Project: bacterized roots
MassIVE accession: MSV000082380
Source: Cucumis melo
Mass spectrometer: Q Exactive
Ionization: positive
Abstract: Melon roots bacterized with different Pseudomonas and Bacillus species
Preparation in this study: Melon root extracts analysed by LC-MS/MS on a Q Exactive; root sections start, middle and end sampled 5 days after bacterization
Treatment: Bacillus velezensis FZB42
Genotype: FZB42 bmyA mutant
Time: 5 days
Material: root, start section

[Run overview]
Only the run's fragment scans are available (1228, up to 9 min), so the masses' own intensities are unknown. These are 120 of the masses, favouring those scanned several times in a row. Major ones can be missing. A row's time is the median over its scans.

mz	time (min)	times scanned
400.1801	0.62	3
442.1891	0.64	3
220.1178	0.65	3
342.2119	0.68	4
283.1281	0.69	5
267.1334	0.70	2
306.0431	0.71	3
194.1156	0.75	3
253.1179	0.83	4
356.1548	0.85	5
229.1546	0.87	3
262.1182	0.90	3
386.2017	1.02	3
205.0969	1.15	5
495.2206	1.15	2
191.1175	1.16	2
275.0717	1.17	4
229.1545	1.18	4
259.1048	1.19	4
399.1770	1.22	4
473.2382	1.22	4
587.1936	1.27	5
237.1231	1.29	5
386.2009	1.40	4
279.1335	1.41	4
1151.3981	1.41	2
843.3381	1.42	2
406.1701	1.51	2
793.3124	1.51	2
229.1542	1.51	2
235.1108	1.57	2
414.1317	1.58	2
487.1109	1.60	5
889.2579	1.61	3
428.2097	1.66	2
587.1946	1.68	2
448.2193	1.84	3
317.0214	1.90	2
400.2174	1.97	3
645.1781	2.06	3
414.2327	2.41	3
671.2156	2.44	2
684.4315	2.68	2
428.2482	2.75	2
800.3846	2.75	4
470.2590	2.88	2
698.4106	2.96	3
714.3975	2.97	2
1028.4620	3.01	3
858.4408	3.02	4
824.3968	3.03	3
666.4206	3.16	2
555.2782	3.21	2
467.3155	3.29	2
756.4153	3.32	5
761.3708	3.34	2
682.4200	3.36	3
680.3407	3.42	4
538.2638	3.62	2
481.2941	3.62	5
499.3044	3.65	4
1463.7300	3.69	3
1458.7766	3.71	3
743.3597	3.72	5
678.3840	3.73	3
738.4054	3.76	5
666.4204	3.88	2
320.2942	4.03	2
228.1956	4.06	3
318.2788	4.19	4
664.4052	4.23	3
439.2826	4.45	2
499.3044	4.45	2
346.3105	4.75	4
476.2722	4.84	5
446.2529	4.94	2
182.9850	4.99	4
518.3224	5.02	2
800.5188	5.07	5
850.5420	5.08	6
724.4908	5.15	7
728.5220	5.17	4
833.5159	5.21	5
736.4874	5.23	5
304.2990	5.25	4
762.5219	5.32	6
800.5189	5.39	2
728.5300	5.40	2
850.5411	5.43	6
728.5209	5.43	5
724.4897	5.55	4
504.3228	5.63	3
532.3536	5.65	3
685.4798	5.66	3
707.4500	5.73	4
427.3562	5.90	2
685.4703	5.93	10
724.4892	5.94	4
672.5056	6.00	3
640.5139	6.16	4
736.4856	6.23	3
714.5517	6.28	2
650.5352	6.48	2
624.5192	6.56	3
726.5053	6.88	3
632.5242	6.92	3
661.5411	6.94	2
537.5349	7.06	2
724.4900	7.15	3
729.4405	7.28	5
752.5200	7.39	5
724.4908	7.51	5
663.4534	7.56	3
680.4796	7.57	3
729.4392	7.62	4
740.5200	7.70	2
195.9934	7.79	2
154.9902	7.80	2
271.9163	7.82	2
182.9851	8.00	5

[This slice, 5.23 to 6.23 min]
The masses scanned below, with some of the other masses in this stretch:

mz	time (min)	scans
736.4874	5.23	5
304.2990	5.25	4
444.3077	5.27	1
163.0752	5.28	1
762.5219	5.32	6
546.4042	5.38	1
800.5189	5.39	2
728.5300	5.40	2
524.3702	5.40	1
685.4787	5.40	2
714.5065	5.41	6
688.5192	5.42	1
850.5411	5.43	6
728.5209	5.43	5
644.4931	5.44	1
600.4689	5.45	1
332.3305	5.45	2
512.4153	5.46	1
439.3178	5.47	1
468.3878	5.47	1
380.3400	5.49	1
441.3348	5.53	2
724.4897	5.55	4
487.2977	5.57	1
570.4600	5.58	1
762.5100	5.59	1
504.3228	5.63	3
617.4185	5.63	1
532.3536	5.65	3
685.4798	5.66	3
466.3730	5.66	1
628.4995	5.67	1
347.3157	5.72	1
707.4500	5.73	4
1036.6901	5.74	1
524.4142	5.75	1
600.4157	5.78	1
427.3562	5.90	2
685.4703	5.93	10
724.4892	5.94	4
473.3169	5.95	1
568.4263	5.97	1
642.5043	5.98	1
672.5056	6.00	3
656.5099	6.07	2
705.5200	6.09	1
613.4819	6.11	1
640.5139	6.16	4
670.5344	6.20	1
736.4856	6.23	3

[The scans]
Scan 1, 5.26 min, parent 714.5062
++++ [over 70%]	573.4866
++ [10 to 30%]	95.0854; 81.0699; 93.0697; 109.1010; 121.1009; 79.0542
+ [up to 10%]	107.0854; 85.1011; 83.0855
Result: PE 34:3, C39H72NO8P, [M+H]+; phosphatidylethanolamine by its class-specific fragments.
Fragment ions: 79.0542 C6H7+; 81.0699 C6H9+; 83.0855 C6H11+; 85.1011 C6H13+; 93.0697 C7H9+; 95.0854 C7H11+; 107.0854 C8H11+; 109.1010 C8H13+; 121.1009 C9H13+; 573.4866 C37H65O4+

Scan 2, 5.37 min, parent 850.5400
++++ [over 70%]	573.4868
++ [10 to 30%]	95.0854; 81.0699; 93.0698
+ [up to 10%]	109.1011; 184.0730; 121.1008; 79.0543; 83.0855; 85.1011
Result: phosphatidylinositol; PI 34:3; C43H77O13P; [M+NH4]+.
Fragment ions: 79.0543 C6H7+; 81.0699 C6H9+; 83.0855 C6H11+; 85.1011 C6H13+; 93.0698 C7H9+; 95.0854 C7H11+; 109.1011 C8H13+; 121.1008 C9H13+; 573.4868 C37H65O4+

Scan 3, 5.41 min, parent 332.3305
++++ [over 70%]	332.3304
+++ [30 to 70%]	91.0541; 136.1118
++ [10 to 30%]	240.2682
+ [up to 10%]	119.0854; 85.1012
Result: Ion formula C23H42N+; adduct and structure open. Class: Benzene and substituted derivatives.
Fragment ions: 85.1012 C6H13+; 91.0541 C7H7+; 119.0854 C9H11+; 136.1118 C9H14N+; 240.2682 C16H34N+ (loss of C7H8); 332.3304 C23H42N+ (precursor)

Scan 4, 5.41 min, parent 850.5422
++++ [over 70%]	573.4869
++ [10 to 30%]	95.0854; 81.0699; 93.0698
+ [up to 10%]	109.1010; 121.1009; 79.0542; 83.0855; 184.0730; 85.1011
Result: PI 34:3, C43H77O13P, [M+NH4]+; phosphatidylinositol by its class-specific fragments.
Fragment ions: 79.0542 C6H7+; 81.0699 C6H9+; 83.0855 C6H11+; 85.1011 C6H13+; 93.0698 C7H9+; 95.0854 C7H11+; 109.1010 C8H13+; 121.1009 C9H13+; 573.4869 C37H65O4+

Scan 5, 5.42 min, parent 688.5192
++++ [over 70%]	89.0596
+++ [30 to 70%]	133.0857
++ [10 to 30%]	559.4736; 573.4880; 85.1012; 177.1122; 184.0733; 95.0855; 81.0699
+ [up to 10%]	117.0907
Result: Likely formula C34H70O12 ([M+NH4]+, ion C34H74NO12+). Class: Organooxygen compounds.
Possible structures for C34H70O12 [M+NH4]+ (probability): 50% CCCCCCCCCCCCOCCOCCOCCOCCOCCOCCOCCOCCOCCOCCOCCO; 50% other
Fragment ions: 81.0699 C6H9+; 85.1012 C6H13+; 89.0596 C4H9O2+; 95.0855 C7H11+; 117.0907 C6H13O2+; 133.0857 C6H13O3+; 177.1122 C8H17O4+

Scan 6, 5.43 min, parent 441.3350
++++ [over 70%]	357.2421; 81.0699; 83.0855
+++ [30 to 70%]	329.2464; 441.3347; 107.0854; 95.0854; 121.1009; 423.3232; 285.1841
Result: Tentative composition C29H45O3+.
Fragment ions: 81.0699 C6H9+; 83.0855 C6H11+; 95.0854 C7H11+; 107.0854 C8H11+; 121.1009 C9H13+; 285.1841 C19H25O2+; 329.2464 C22H33O2+; 357.2421 C23H33O3+ (loss of C6H12); 423.3232 C29H43O2+ (loss of H2O); 441.3347 C29H45O3+ (precursor)

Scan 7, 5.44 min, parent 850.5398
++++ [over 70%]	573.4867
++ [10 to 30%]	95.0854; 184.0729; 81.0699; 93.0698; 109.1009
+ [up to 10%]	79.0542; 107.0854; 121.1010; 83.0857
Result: Lipid: PI 34:3 (C43H77O13P, [M+NH4]+).
Fragment ions: 79.0542 C6H7+; 81.0699 C6H9+; 83.0857 C6H11+; 93.0698 C7H9+; 95.0854 C7H11+; 107.0854 C8H11+; 109.1009 C8H13+; 121.1010 C9H13+; 573.4867 C37H65O4+

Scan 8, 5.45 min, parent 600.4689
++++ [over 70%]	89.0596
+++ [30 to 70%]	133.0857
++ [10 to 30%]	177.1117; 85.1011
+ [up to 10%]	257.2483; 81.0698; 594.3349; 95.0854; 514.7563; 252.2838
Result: Tentative: Polidocanol (C30H62O10, [M+NH4]+), CCCCCCCCCCCCOCCOCCOCCOCCOCCOCCOCCOCCOCCO, or a close isomer. The spectrum does not place double bonds or branches. Compound class: Organooxygen compounds.
Fragment ions: 85.1011 C6H13+; 89.0596 C4H9O2+; 133.0857 C6H13O3+; 177.1117 C8H17O4+; 257.2483 C16H33O2+

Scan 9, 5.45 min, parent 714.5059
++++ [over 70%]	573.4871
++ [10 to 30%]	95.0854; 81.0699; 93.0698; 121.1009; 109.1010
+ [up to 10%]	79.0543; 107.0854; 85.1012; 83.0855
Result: [M+H]+ of PE 34:3, C39H72NO8P (rule-based lipid annotation).
Fragment ions: 79.0543 C6H7+; 81.0699 C6H9+; 83.0855 C6H11+; 85.1012 C6H13+; 93.0698 C7H9+; 95.0854 C7H11+; 107.0854 C8H11+; 109.1010 C8H13+; 121.1009 C9H13+; 573.4871 C37H65O4+

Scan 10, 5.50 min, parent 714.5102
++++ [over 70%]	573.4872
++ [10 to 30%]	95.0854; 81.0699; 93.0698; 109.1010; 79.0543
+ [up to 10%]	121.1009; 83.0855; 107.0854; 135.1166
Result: Level 3: PE 34:3 | C39H72NO8P | [M+H]+.
Fragment ions: 79.0543 C6H7+; 81.0699 C6H9+; 83.0855 C6H11+; 93.0698 C7H9+; 95.0854 C7H11+; 107.0854 C8H11+; 109.1010 C8H13+; 121.1009 C9H13+; 135.1166 C10H15+; 573.4872 C37H65O4+

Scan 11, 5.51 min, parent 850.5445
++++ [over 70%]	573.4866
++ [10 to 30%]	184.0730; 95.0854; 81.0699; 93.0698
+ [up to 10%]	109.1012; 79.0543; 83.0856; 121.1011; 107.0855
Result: Ion formula C43H81NO13P+; adduct and structure open. Class: Glycerophospholipids.
Fragment ions: 79.0543 C6H7+; 81.0699 C6H9+; 83.0856 C6H11+; 93.0698 C7H9+; 95.0854 C7H11+; 107.0855 C8H11+; 109.1012 C8H13+; 121.1011 C9H13+; 184.0730 C5H15NO4P+; 573.4866 C37H65O4+

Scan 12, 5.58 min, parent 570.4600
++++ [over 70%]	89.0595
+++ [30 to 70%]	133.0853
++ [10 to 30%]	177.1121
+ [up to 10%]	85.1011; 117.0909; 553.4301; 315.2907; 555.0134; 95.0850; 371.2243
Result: Likely formula C29H60O9 ([M+NH4]+, ion C29H64NO9+). Class: Organooxygen compounds.
Possible structures for C29H60O9 [M+NH4]+ (probability): 26% CCCCCCCCCCCC(C)OCCOCCOCCOCCOCCOCCOCCOCCO; 14% CCCCCCCCCCCCCOCCOCCOCCOCCOCCOCCOCCOCCO; 4% CCCCCCCCCCC(CC)OCCOCCOCCOCCOCCOCCOCCOCCO (in silico); 3% CCCCCCC(CCCCCC)OCCOCCOCCOCCOCCOCCOCCOCCO (in silico); 53% other
Fragment ions: 85.1011 C6H13+; 89.0595 C4H9O2+; 95.0850 C7H11+; 117.0909 C6H13O2+; 133.0853 C6H13O3+; 177.1121 C8H17O4+; 553.4301 C29H61O9+ (loss of NH3)

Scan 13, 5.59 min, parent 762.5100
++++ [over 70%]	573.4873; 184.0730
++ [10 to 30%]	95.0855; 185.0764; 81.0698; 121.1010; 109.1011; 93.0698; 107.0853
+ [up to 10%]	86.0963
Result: Level 4: C43H73NO8P+.
Fragment ions: 81.0698 C6H9+; 86.0963 C5H12N+; 93.0698 C7H9+; 95.0855 C7H11+; 107.0853 C8H11+; 109.1011 C8H13+; 121.1010 C9H13+; 184.0730 C5H15NO4P+; 573.4873 C37H65O4+

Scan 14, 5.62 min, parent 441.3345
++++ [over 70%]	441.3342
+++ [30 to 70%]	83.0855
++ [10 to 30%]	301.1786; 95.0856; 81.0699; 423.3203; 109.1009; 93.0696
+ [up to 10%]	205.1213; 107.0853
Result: Tentative composition C29H45O3+. Another ion of the same compound would help confirm this.
Fragment ions: 81.0699 C6H9+; 83.0855 C6H11+; 93.0696 C7H9+; 95.0856 C7H11+; 107.0853 C8H11+; 109.1009 C8H13+; 205.1213 C13H17O2+; 301.1786 C19H25O3+; 441.3342 C29H45O3+ (precursor)

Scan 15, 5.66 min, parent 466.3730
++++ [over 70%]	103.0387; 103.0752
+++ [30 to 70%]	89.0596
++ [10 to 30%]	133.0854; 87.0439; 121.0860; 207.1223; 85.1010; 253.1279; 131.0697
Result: Tentative composition C24H52NO7+.
Possible structures for C24H48O7 [M+NH4]+ (probability): 31% CCCCCCCCCCCCCCOCCOCCOCCOCCOCC(=O)O; 69% other
Fragment ions: 85.1010 C6H13+; 87.0439 C4H7O2+; 103.0387 C4H7O3+; 103.0752 C5H11O2+; 121.0860 C5H13O3+; 131.0697 C6H11O3+; 207.1223 C9H19O5+; 253.1279 C10H21O7+

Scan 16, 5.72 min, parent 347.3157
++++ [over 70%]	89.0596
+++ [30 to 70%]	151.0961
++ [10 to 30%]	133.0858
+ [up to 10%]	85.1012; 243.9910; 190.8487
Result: Likely 2-[2-(2-tetradecoxyethoxy)ethoxy]ethanol, CCCCCCCCCCCCCCOCCOCCOCCO or a close isomer (C20H42O4, [M+H]+). Class: Organooxygen compounds.
Fragment ions: 85.1012 C6H13+; 151.0961 C6H15O4+

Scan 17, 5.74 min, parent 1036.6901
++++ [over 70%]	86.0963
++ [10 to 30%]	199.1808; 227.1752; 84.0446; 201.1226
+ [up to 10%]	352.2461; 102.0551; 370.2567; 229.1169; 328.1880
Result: Likely formula C53H93N7O13 ([M+H]+, ion C53H94N7O13+). Class: Peptidomimetics.
Fragment ions: 84.0446 C4H6NO+; 86.0963 C5H12N+; 102.0551 C4H8NO2+; 199.1808 C11H23N2O+; 201.1226 C9H17N2O3+; 227.1752 C12H23N2O2+; 328.1880 C16H22N7O+

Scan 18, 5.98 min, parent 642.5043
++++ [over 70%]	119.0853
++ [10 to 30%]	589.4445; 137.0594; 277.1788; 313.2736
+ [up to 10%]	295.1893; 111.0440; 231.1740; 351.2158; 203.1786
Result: Small ions: 119.0853 C9H11+, 111.0440 C6H7O2+.

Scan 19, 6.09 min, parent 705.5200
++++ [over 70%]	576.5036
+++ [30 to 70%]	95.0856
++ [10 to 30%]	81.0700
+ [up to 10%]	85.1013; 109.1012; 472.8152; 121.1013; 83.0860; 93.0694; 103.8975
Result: Candidate ion formulas, none certain: C42H74O6P+ 0.53. If right, neutral C42H73O6P, [M+H]+. Assuming C42H74O6P+: assigned ions: 121.1013 C9H13+, 109.1012 C8H13+, 95.0856 C7H11+, 93.0694 C7H9+, 85.1013 C6H13+, 83.0860 C6H11+, 81.0700 C6H9+.

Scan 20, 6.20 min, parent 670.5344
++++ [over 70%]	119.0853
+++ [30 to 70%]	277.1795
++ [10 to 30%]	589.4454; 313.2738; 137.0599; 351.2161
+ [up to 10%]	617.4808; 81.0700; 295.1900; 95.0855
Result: Small ions: 137.0599 C8H9O2+, 119.0853 C9H11+, 95.0855 C7H11+, 81.0700 C6H9+. Candidate ion formulas, none certain: C37H72N3O7+ 0.37.

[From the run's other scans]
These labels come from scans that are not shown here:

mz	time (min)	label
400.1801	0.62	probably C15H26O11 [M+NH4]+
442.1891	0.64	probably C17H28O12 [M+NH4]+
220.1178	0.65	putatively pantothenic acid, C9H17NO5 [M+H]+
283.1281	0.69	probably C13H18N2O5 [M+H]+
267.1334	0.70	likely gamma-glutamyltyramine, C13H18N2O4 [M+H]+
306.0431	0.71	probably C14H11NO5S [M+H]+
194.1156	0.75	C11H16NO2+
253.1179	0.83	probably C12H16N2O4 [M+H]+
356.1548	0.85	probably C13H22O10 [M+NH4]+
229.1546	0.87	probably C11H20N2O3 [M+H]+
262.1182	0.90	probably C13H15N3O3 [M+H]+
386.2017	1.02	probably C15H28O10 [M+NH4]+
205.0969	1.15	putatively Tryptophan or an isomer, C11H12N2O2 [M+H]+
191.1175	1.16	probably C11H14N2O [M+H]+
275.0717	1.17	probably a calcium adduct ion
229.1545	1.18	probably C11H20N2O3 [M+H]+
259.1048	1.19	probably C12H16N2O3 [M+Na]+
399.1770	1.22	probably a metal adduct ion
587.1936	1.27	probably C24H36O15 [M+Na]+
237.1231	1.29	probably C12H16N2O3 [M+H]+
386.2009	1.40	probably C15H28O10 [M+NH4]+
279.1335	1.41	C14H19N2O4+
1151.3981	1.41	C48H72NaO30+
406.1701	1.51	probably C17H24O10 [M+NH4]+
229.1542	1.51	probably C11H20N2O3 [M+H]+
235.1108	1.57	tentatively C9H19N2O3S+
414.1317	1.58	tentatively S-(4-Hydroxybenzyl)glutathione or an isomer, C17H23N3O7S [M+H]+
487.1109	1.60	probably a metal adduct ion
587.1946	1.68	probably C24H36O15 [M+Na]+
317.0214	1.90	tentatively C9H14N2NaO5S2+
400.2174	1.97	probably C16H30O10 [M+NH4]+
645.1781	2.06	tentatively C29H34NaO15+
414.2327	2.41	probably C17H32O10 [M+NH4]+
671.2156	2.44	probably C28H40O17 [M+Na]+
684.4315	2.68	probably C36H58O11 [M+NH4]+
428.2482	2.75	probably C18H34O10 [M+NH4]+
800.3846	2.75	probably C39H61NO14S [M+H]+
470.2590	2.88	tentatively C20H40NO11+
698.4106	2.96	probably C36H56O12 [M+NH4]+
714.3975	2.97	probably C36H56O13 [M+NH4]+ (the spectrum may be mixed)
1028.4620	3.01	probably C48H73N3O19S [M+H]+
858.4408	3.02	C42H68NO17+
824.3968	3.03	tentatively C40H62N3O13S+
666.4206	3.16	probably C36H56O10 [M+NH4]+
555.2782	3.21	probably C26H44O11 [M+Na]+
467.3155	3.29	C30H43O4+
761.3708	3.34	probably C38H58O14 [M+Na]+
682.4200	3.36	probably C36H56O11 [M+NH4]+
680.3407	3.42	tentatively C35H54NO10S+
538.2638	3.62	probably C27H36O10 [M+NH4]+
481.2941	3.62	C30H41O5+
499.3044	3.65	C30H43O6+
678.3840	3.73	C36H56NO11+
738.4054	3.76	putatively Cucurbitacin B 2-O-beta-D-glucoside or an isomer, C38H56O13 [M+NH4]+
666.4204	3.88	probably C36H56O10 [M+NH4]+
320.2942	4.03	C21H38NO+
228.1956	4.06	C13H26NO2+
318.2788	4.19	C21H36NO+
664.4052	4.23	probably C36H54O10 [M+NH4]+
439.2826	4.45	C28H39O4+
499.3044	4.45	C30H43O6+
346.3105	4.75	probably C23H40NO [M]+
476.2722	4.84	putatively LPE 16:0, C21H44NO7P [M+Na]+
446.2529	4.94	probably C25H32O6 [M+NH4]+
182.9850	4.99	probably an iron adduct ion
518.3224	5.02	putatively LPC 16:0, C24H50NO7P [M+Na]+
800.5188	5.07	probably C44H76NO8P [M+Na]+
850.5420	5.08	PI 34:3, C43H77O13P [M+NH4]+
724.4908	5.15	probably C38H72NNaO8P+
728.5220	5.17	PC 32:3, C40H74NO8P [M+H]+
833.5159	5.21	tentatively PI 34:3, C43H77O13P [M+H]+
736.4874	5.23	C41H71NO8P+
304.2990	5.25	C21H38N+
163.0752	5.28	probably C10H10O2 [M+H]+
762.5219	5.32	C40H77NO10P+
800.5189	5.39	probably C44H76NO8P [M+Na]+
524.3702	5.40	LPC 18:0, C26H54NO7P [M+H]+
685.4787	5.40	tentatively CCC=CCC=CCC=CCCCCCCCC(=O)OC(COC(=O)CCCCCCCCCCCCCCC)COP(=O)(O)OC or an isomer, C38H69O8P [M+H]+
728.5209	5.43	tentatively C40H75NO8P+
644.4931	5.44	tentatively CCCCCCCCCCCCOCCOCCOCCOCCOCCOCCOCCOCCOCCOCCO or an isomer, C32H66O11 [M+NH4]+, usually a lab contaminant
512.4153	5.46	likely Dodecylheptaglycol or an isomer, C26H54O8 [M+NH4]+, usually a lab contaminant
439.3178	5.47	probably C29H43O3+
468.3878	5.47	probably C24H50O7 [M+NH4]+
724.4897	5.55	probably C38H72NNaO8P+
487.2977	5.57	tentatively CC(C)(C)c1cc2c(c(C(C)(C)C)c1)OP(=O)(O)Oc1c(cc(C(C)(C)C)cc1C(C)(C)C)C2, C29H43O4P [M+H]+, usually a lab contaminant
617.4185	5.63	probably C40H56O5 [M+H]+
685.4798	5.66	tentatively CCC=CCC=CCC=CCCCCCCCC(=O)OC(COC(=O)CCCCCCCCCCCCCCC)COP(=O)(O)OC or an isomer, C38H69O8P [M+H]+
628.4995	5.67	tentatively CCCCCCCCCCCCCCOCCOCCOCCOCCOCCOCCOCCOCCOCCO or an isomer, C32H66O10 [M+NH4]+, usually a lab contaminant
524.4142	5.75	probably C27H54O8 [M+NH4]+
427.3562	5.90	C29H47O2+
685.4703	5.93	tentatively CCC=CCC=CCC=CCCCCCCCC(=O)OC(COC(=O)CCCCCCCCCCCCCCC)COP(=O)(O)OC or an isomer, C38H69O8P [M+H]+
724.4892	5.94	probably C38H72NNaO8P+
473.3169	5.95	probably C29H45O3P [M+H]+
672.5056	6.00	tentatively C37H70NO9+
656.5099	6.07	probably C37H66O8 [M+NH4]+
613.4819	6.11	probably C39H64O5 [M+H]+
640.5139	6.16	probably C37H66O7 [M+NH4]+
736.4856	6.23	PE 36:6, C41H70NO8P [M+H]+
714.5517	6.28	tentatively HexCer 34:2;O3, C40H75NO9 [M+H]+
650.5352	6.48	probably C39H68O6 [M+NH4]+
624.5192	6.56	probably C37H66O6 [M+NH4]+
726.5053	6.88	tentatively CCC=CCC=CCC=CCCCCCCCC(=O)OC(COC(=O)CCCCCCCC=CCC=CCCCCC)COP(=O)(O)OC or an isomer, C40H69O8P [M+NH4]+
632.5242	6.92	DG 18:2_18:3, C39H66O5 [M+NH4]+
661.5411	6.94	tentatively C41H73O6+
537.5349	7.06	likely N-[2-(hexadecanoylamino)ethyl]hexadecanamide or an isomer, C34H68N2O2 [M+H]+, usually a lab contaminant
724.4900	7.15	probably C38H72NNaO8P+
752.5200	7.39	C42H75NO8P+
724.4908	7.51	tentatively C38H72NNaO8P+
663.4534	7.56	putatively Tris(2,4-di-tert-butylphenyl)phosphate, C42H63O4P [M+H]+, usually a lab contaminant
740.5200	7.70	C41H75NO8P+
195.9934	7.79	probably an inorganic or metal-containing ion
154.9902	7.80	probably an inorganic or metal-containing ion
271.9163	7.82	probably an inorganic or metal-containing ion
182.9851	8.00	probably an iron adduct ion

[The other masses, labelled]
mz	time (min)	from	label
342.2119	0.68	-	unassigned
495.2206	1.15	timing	probably [2M+Na]+ of the molecule that gives 259.1048 (C12H16N2O3)
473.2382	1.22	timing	probably [2M+H]+ of the molecule that gives 237.1231 (C12H16N2O3)
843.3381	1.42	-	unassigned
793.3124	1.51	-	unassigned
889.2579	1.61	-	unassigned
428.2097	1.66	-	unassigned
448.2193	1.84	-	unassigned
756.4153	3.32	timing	probably [M+NH4]+ of the molecule that gives 761.3708 (C38H58O14)
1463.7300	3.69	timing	probably [2M+Na]+ of the molecule that gives 738.4054 (putatively Cucurbitacin B 2-O-beta-D-glucoside or an isomer)
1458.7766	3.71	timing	probably [2M+NH4]+ of the molecule that gives 738.4054 (putatively Cucurbitacin B 2-O-beta-D-glucoside or an isomer)
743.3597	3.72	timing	probably [M+Na]+ of the molecule that gives 738.4054 (putatively Cucurbitacin B 2-O-beta-D-glucoside or an isomer)
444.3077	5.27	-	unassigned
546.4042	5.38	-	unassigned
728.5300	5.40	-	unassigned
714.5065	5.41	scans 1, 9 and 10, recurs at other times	PE 34:3, C39H72NO8P [M+H]+ (perhaps background, or a peak's tail)
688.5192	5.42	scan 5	probably C34H70O12 [M+NH4]+
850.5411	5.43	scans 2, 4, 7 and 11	PI 34:3, C43H77O13P [M+NH4]+
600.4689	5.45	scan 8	tentatively Polidocanol or an isomer, C30H62O10 [M+NH4]+, usually a lab contaminant
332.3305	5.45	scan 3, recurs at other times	C23H42N+ (perhaps background, or a peak's tail)
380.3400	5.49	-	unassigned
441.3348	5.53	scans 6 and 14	tentatively C29H45O3+
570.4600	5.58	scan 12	probably C29H60O9 [M+NH4]+
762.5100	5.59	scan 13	C43H73NO8P+
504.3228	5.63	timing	probably [M+NH4]+ of the molecule that gives 487.2977 (C29H43O4P), usually a lab contaminant
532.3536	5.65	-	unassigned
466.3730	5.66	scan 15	tentatively C24H52NO7+
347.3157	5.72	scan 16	likely 2-[2-(2-tetradecoxyethoxy)ethoxy]ethanol or an isomer, C20H42O4 [M+H]+, usually a lab contaminant
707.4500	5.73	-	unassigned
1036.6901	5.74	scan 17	probably C53H93N7O13 [M+H]+
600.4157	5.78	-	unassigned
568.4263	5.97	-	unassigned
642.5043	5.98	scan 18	unassigned
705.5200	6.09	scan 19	unassigned
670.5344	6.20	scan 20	unassigned
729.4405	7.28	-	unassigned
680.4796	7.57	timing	probably [M+NH4]+ of the molecule that gives 663.4534 (putatively Tris(2,4-di-tert-butylphenyl)phosphate), usually a lab contaminant
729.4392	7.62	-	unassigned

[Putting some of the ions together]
- At 1.19 min, 2 masses probably come from one molecule, C12H16N2O3: 259.1048 [M+Na]+ and 495.2206 [2M+Na]+.
- At 1.29 min, 2 masses probably come from one molecule, C12H16N2O3: 237.1231 [M+H]+ and 473.2382 [2M+H]+.
- At 3.34 min, 2 masses probably come from one molecule, C38H58O14: 761.3708 [M+Na]+ and 756.4153 [M+NH4]+.
- At 3.76 min, 4 masses probably come from one molecule, putatively Cucurbitacin B 2-O-beta-D-glucoside or an isomer (C38H56O13): 738.4054 [M+NH4]+, 743.3597 [M+Na]+, 1463.7300 [2M+Na]+ and 1458.7766 [2M+NH4]+.
- At 5.57 min, 2 masses probably come from one molecule, tentatively CC(C)(C)c1cc2c(c(C(C)(C)C)c1)OP(=O)(O)Oc1c(cc(C(C)(C)C)cc1C(C)(C)C)C2 (C29H43O4P), usually a lab contaminant: 487.2977 [M+H]+ and 504.3228 [M+NH4]+.
- At 7.56 min, 2 masses probably come from one molecule, putatively Tris(2,4-di-tert-butylphenyl)phosphate (C42H63O4P), usually a lab contaminant: 663.4534 [M+H]+ and 680.4796 [M+NH4]+.